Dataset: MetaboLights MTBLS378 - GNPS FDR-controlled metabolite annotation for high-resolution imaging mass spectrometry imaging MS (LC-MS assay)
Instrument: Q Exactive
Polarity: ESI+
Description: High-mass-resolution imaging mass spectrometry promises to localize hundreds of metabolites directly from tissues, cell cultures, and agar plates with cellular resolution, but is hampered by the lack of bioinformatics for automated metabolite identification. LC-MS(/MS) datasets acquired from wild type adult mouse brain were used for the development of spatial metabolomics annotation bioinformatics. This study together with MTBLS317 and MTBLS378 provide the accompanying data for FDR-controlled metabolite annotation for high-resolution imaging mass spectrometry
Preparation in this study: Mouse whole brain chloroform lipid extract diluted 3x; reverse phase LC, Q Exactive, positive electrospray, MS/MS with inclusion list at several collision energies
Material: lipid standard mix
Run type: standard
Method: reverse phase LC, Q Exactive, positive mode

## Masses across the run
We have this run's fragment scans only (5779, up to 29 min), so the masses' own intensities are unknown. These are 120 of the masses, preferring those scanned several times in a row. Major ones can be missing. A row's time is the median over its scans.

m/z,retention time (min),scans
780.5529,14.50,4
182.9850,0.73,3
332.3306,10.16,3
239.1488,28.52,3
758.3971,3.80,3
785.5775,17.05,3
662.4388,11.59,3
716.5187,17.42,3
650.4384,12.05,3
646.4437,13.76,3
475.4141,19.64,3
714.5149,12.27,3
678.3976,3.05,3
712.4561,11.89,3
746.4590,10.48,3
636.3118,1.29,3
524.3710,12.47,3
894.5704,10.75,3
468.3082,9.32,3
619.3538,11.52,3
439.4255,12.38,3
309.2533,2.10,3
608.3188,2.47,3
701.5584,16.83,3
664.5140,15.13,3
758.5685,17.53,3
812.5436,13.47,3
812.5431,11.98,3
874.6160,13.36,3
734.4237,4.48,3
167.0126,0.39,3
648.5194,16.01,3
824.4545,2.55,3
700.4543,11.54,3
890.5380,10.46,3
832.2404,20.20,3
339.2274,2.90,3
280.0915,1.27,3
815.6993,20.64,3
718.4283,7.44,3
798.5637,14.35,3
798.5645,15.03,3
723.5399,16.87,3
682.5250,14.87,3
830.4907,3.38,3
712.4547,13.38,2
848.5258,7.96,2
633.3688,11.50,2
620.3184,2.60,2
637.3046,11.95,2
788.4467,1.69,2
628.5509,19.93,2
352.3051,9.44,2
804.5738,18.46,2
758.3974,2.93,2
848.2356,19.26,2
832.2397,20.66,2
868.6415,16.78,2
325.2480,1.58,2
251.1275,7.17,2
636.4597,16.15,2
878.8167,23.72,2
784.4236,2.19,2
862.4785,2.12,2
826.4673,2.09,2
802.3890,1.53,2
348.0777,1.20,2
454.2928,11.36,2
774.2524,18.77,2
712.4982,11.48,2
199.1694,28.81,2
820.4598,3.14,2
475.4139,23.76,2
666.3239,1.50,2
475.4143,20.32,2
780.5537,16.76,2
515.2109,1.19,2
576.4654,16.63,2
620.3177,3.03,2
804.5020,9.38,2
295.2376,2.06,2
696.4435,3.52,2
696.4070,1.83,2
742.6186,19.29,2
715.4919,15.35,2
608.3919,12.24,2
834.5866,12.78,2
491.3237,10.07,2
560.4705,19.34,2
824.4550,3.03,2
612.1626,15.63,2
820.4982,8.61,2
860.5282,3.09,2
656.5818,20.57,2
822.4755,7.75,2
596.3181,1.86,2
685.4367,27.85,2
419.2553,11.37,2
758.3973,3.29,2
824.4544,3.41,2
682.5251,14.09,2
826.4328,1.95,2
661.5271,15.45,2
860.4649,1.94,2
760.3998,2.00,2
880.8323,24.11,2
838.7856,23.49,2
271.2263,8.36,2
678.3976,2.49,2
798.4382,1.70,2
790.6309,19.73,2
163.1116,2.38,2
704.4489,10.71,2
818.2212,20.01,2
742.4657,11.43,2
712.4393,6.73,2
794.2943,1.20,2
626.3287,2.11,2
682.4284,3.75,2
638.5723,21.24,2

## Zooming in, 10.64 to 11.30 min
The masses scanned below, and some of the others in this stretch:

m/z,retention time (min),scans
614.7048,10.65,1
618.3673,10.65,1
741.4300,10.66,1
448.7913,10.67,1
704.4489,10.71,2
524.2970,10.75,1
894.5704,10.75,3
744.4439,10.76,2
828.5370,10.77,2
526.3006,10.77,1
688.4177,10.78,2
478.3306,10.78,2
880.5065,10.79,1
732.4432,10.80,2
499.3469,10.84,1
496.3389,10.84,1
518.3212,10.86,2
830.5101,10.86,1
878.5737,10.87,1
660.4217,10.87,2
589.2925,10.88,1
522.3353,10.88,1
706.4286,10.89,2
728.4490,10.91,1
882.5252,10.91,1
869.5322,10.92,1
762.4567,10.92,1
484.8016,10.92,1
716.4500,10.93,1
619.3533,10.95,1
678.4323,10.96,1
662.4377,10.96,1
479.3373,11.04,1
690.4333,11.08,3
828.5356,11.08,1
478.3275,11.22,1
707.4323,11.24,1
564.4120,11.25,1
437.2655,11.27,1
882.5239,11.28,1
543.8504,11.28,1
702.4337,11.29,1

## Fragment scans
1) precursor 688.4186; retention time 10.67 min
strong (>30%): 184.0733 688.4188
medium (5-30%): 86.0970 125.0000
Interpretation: Likely formula C35H62NO10P ([M+H]+, ion C35H63NO10P+). (p = 0.86).
Peak assignments:
  86.0970: C5H12N+
  688.4188: precursor

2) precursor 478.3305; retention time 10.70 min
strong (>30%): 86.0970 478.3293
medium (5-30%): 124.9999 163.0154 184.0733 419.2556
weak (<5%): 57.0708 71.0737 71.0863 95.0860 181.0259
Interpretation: Probably LPC 16:0, C24H50NO7P, as [M+H-H2O]+. (p = 0.82).
Peak assignments:
  57.0708: C4H9+
  71.0863: C5H11+
  86.0970: C5H12N+
  95.0860: C7H11+
  163.0154: C5H8O4P+
  181.0259: C5H10O5P+
  478.3293: precursor

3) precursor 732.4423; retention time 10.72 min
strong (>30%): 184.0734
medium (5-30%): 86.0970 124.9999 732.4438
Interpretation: Tentative composition C37H67NO11P+. (p = 0.65).
Peak assignments:
  86.0970: C5H12N+
  732.4438: precursor

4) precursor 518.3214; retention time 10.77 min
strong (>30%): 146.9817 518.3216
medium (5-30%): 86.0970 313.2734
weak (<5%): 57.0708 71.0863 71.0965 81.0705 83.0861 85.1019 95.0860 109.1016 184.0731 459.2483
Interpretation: Probably LPC 16:0, C24H50NO7P, as [M+Na]+. (p = 0.72).
Peak assignments:
  57.0708: C4H9+
  71.0863: C5H11+
  81.0705: C6H9+
  83.0861: C6H11+
  85.1019: C6H13+
  86.0970: C5H12N+
  95.0860: C7H11+
  109.1016: C8H13+
  146.9817: C2H5NaO4P+
  459.2483: C21H41NaO7P+
  518.3216: precursor

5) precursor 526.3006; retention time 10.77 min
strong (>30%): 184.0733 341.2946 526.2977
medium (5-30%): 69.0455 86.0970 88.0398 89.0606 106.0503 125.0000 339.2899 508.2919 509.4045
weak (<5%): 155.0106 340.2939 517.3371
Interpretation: Precursor loses H2O to 508.2919. Low-mass fragments fit 106.0503 C3H8NO3+, 89.0606 C4H9O2+, 88.0398 C3H6NO2+, 86.0970 C5H12N+, 69.0455 C3H5N2+. No formula scored well. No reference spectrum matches.

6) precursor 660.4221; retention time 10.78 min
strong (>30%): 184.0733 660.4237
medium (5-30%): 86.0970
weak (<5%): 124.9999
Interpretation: Tentatively the lipid PC 26:2;O2 (C34H64NO10P, [M+H-H2O]+). (p = 0.51).
Peak assignments:
  86.0970: C5H12N+
  660.4237: precursor

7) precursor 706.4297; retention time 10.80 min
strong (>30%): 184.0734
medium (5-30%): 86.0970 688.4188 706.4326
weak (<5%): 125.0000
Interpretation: Tentative composition C35H65NO11P+.
Peak assignments:
  86.0970: C5H12N+
  688.4188: C35H63NO10P+
  706.4326: precursor

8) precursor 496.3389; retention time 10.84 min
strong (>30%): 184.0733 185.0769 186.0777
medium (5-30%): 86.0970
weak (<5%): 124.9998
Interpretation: Ion formula C24H51NO7P+; adduct and structure open. (p = 1.00). Likely class: Glycerophospholipids.
Peak assignments:
  86.0970: C5H12N+
  186.0777: C8H12NO4+

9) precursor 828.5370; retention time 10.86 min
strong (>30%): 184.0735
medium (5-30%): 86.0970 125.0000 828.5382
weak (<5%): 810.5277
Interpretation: Probably PC 36:5;O3, C44H78NO11P, as [M+H]+. (p = 0.79).
Peak assignments:
  86.0970: C5H12N+
  828.5382: precursor

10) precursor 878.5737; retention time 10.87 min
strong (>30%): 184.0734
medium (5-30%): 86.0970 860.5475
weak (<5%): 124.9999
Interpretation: Probably PC 44:12, C52H80NO8P, as [M+H]+. (p = 0.86).
Peak assignments:
  86.0970: C5H12N+

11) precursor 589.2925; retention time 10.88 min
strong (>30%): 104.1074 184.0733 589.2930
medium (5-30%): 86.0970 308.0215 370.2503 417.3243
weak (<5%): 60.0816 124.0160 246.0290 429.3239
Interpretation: Low-mass fragments fit 104.1074 C5H14NO+, 86.0970 C5H12N+. Commonly read as 104.1074 (choline), though other structures fit. No formula scored well. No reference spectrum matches.

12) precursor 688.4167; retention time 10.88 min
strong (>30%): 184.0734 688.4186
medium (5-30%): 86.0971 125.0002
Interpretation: Likely formula C35H62NO10P ([M+H]+, ion C35H63NO10P+). (p = 0.86).
Peak assignments:
  86.0971: C5H12N+
  688.4186: precursor

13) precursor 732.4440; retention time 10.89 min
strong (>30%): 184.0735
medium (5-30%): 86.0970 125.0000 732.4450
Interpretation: Tentative composition C37H67NO11P+. (p = 0.65).
Peak assignments:
  86.0970: C5H12N+
  732.4450: precursor

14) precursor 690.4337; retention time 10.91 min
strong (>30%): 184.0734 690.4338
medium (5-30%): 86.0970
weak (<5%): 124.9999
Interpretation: Low-mass fragments fit 86.0970 C5H12N+. Candidate ion formulas, none certain: C35H65NO10P+ 0.86. If right, neutral C35H64NO10P, [M+H]+. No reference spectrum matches.

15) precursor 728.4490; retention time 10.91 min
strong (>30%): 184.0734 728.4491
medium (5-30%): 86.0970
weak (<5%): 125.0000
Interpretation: Tentatively the lipid PS 32:4 (C38H66NO10P, [M+H]+). (p = 0.67).
Peak assignments:
  86.0970: C5H12N+
  728.4491: precursor

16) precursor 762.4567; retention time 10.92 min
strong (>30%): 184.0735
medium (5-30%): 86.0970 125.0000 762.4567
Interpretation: Tentative composition C38H69NO12P+. (p = 0.83). Likely class: Glycerophospholipids.
Peak assignments:
  86.0970: C5H12N+
  762.4567: precursor

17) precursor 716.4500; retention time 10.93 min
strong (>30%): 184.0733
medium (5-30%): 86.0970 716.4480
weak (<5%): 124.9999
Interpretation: Low-mass fragments fit 86.0970 C5H12N+. Candidate ion formulas, none certain: C42H63NNaO7+ 0.11. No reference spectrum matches.

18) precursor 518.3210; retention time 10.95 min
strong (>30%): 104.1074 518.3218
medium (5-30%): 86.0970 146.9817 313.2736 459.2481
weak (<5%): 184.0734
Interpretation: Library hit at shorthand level: LPC 16:0 | C24H50NO7P | [M+Na]+. Branching and the place of the chain on the backbone are not determined. Compound class: lysophosphatidylcholine.
Peak assignments:
  86.0970: C5H12N+
  104.1074: C5H14NO+
  146.9817: C2H5NaO4P+
  518.3218: precursor

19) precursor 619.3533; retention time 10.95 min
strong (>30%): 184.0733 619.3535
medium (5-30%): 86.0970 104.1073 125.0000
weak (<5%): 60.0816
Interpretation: Low-mass fragments fit 104.1073 C5H14NO+, 86.0970 C5H12N+. No formula scored well. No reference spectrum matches.

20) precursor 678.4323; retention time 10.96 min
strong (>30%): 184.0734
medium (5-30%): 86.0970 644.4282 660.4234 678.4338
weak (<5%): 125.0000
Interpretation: Precursor loses H2O to 660.4234. Low-mass fragments fit 86.0970 C5H12N+. Candidate ion formulas, none certain: C32H66NNaO10P+ 0.09. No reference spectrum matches.

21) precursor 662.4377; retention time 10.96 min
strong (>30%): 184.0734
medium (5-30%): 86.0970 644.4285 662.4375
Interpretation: Probably PS O-28:2, C34H64NO9P, as [M+H]+. (p = 0.72).
Peak assignments:
  86.0970: C5H12N+
  662.4375: precursor

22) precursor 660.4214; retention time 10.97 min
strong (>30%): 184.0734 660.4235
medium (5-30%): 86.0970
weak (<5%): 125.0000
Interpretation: Tentatively the lipid PC 26:2;O2 (C34H64NO10P, [M+H-H2O]+). (p = 0.51).
Peak assignments:
  86.0970: C5H12N+
  660.4235: precursor

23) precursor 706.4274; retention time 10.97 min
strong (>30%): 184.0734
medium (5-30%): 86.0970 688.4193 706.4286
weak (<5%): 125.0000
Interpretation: Tentative composition C35H65NO11P+.
Peak assignments:
  86.0970: C5H12N+
  688.4193: C35H63NO10P+
  706.4286: precursor

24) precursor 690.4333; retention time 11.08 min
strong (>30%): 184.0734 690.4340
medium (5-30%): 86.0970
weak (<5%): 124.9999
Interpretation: Low-mass fragments fit 86.0970 C5H12N+. Candidate ion formulas, none certain: C35H65NO10P+ 0.72. If right, neutral C35H64NO10P, [M+H]+. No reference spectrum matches.

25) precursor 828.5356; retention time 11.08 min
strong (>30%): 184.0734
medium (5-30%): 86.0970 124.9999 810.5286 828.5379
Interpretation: Probably PC 36:5;O3, C44H78NO11P, as [M+H]+. (p = 0.79).
Peak assignments:
  86.0970: C5H12N+
  810.5286: C44H77NO10P+
  828.5379: precursor

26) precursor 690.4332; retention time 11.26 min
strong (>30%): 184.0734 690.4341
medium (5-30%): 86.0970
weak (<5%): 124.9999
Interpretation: Low-mass fragments fit 86.0970 C5H12N+. Candidate ion formulas, none certain: C35H65NO10P+ 0.72. If right, neutral C35H64NO10P, [M+H]+. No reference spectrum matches.

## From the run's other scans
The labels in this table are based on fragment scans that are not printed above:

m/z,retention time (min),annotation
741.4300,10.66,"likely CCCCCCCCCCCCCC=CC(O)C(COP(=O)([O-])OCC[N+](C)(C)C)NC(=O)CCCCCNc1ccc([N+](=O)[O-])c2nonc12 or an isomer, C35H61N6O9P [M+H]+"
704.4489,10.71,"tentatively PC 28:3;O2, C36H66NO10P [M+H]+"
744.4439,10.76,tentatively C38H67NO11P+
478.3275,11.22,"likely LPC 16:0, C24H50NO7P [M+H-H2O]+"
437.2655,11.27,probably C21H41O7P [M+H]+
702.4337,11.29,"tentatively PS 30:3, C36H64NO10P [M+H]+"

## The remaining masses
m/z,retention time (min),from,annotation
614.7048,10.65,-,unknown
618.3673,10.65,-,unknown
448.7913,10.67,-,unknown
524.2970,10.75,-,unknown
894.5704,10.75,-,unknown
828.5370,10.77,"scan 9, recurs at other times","likely PC 36:5;O3, C44H78NO11P [M+H]+ (perhaps background, or a peak's tail)"
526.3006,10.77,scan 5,unknown
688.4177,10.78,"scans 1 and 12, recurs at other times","probably C35H62NO10P [M+H]+ (perhaps background, or a peak's tail)"
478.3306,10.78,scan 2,"likely LPC 16:0, C24H50NO7P [M+H-H2O]+"
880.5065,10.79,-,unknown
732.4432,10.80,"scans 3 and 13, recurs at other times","tentatively C37H67NO11P+ (perhaps background, or a peak's tail)"
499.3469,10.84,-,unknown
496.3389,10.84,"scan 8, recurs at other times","C24H51NO7P+ (perhaps background, or a peak's tail)"
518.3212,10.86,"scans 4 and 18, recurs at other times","likely LPC 16:0, C24H50NO7P [M+Na]+ (perhaps background, or a peak's tail)"
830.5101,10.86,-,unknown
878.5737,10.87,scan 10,"likely PC 44:12, C52H80NO8P [M+H]+"
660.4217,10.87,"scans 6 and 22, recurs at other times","tentatively PC 26:2;O2, C34H64NO10P [M+H-H2O]+ (perhaps background, or a peak's tail)"
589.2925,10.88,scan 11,unknown
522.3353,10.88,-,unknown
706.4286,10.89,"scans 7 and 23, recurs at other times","tentatively C35H65NO11P+ (perhaps background, or a peak's tail)"
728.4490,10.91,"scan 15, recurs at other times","tentatively PS 32:4, C38H66NO10P [M+H]+ (perhaps background, or a peak's tail)"
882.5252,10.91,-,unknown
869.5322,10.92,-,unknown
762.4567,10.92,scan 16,tentatively C38H69NO12P+
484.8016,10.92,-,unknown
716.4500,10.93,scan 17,unknown
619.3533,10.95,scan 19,unknown
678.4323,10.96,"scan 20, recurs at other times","unknown (perhaps background, or a peak's tail)"
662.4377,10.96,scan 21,"likely PS O-28:2, C34H64NO9P [M+H]+"
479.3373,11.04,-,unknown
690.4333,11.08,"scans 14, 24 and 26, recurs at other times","unknown (perhaps background, or a peak's tail)"
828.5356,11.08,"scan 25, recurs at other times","likely PC 36:5;O3, C44H78NO11P [M+H]+ (perhaps background, or a peak's tail)"
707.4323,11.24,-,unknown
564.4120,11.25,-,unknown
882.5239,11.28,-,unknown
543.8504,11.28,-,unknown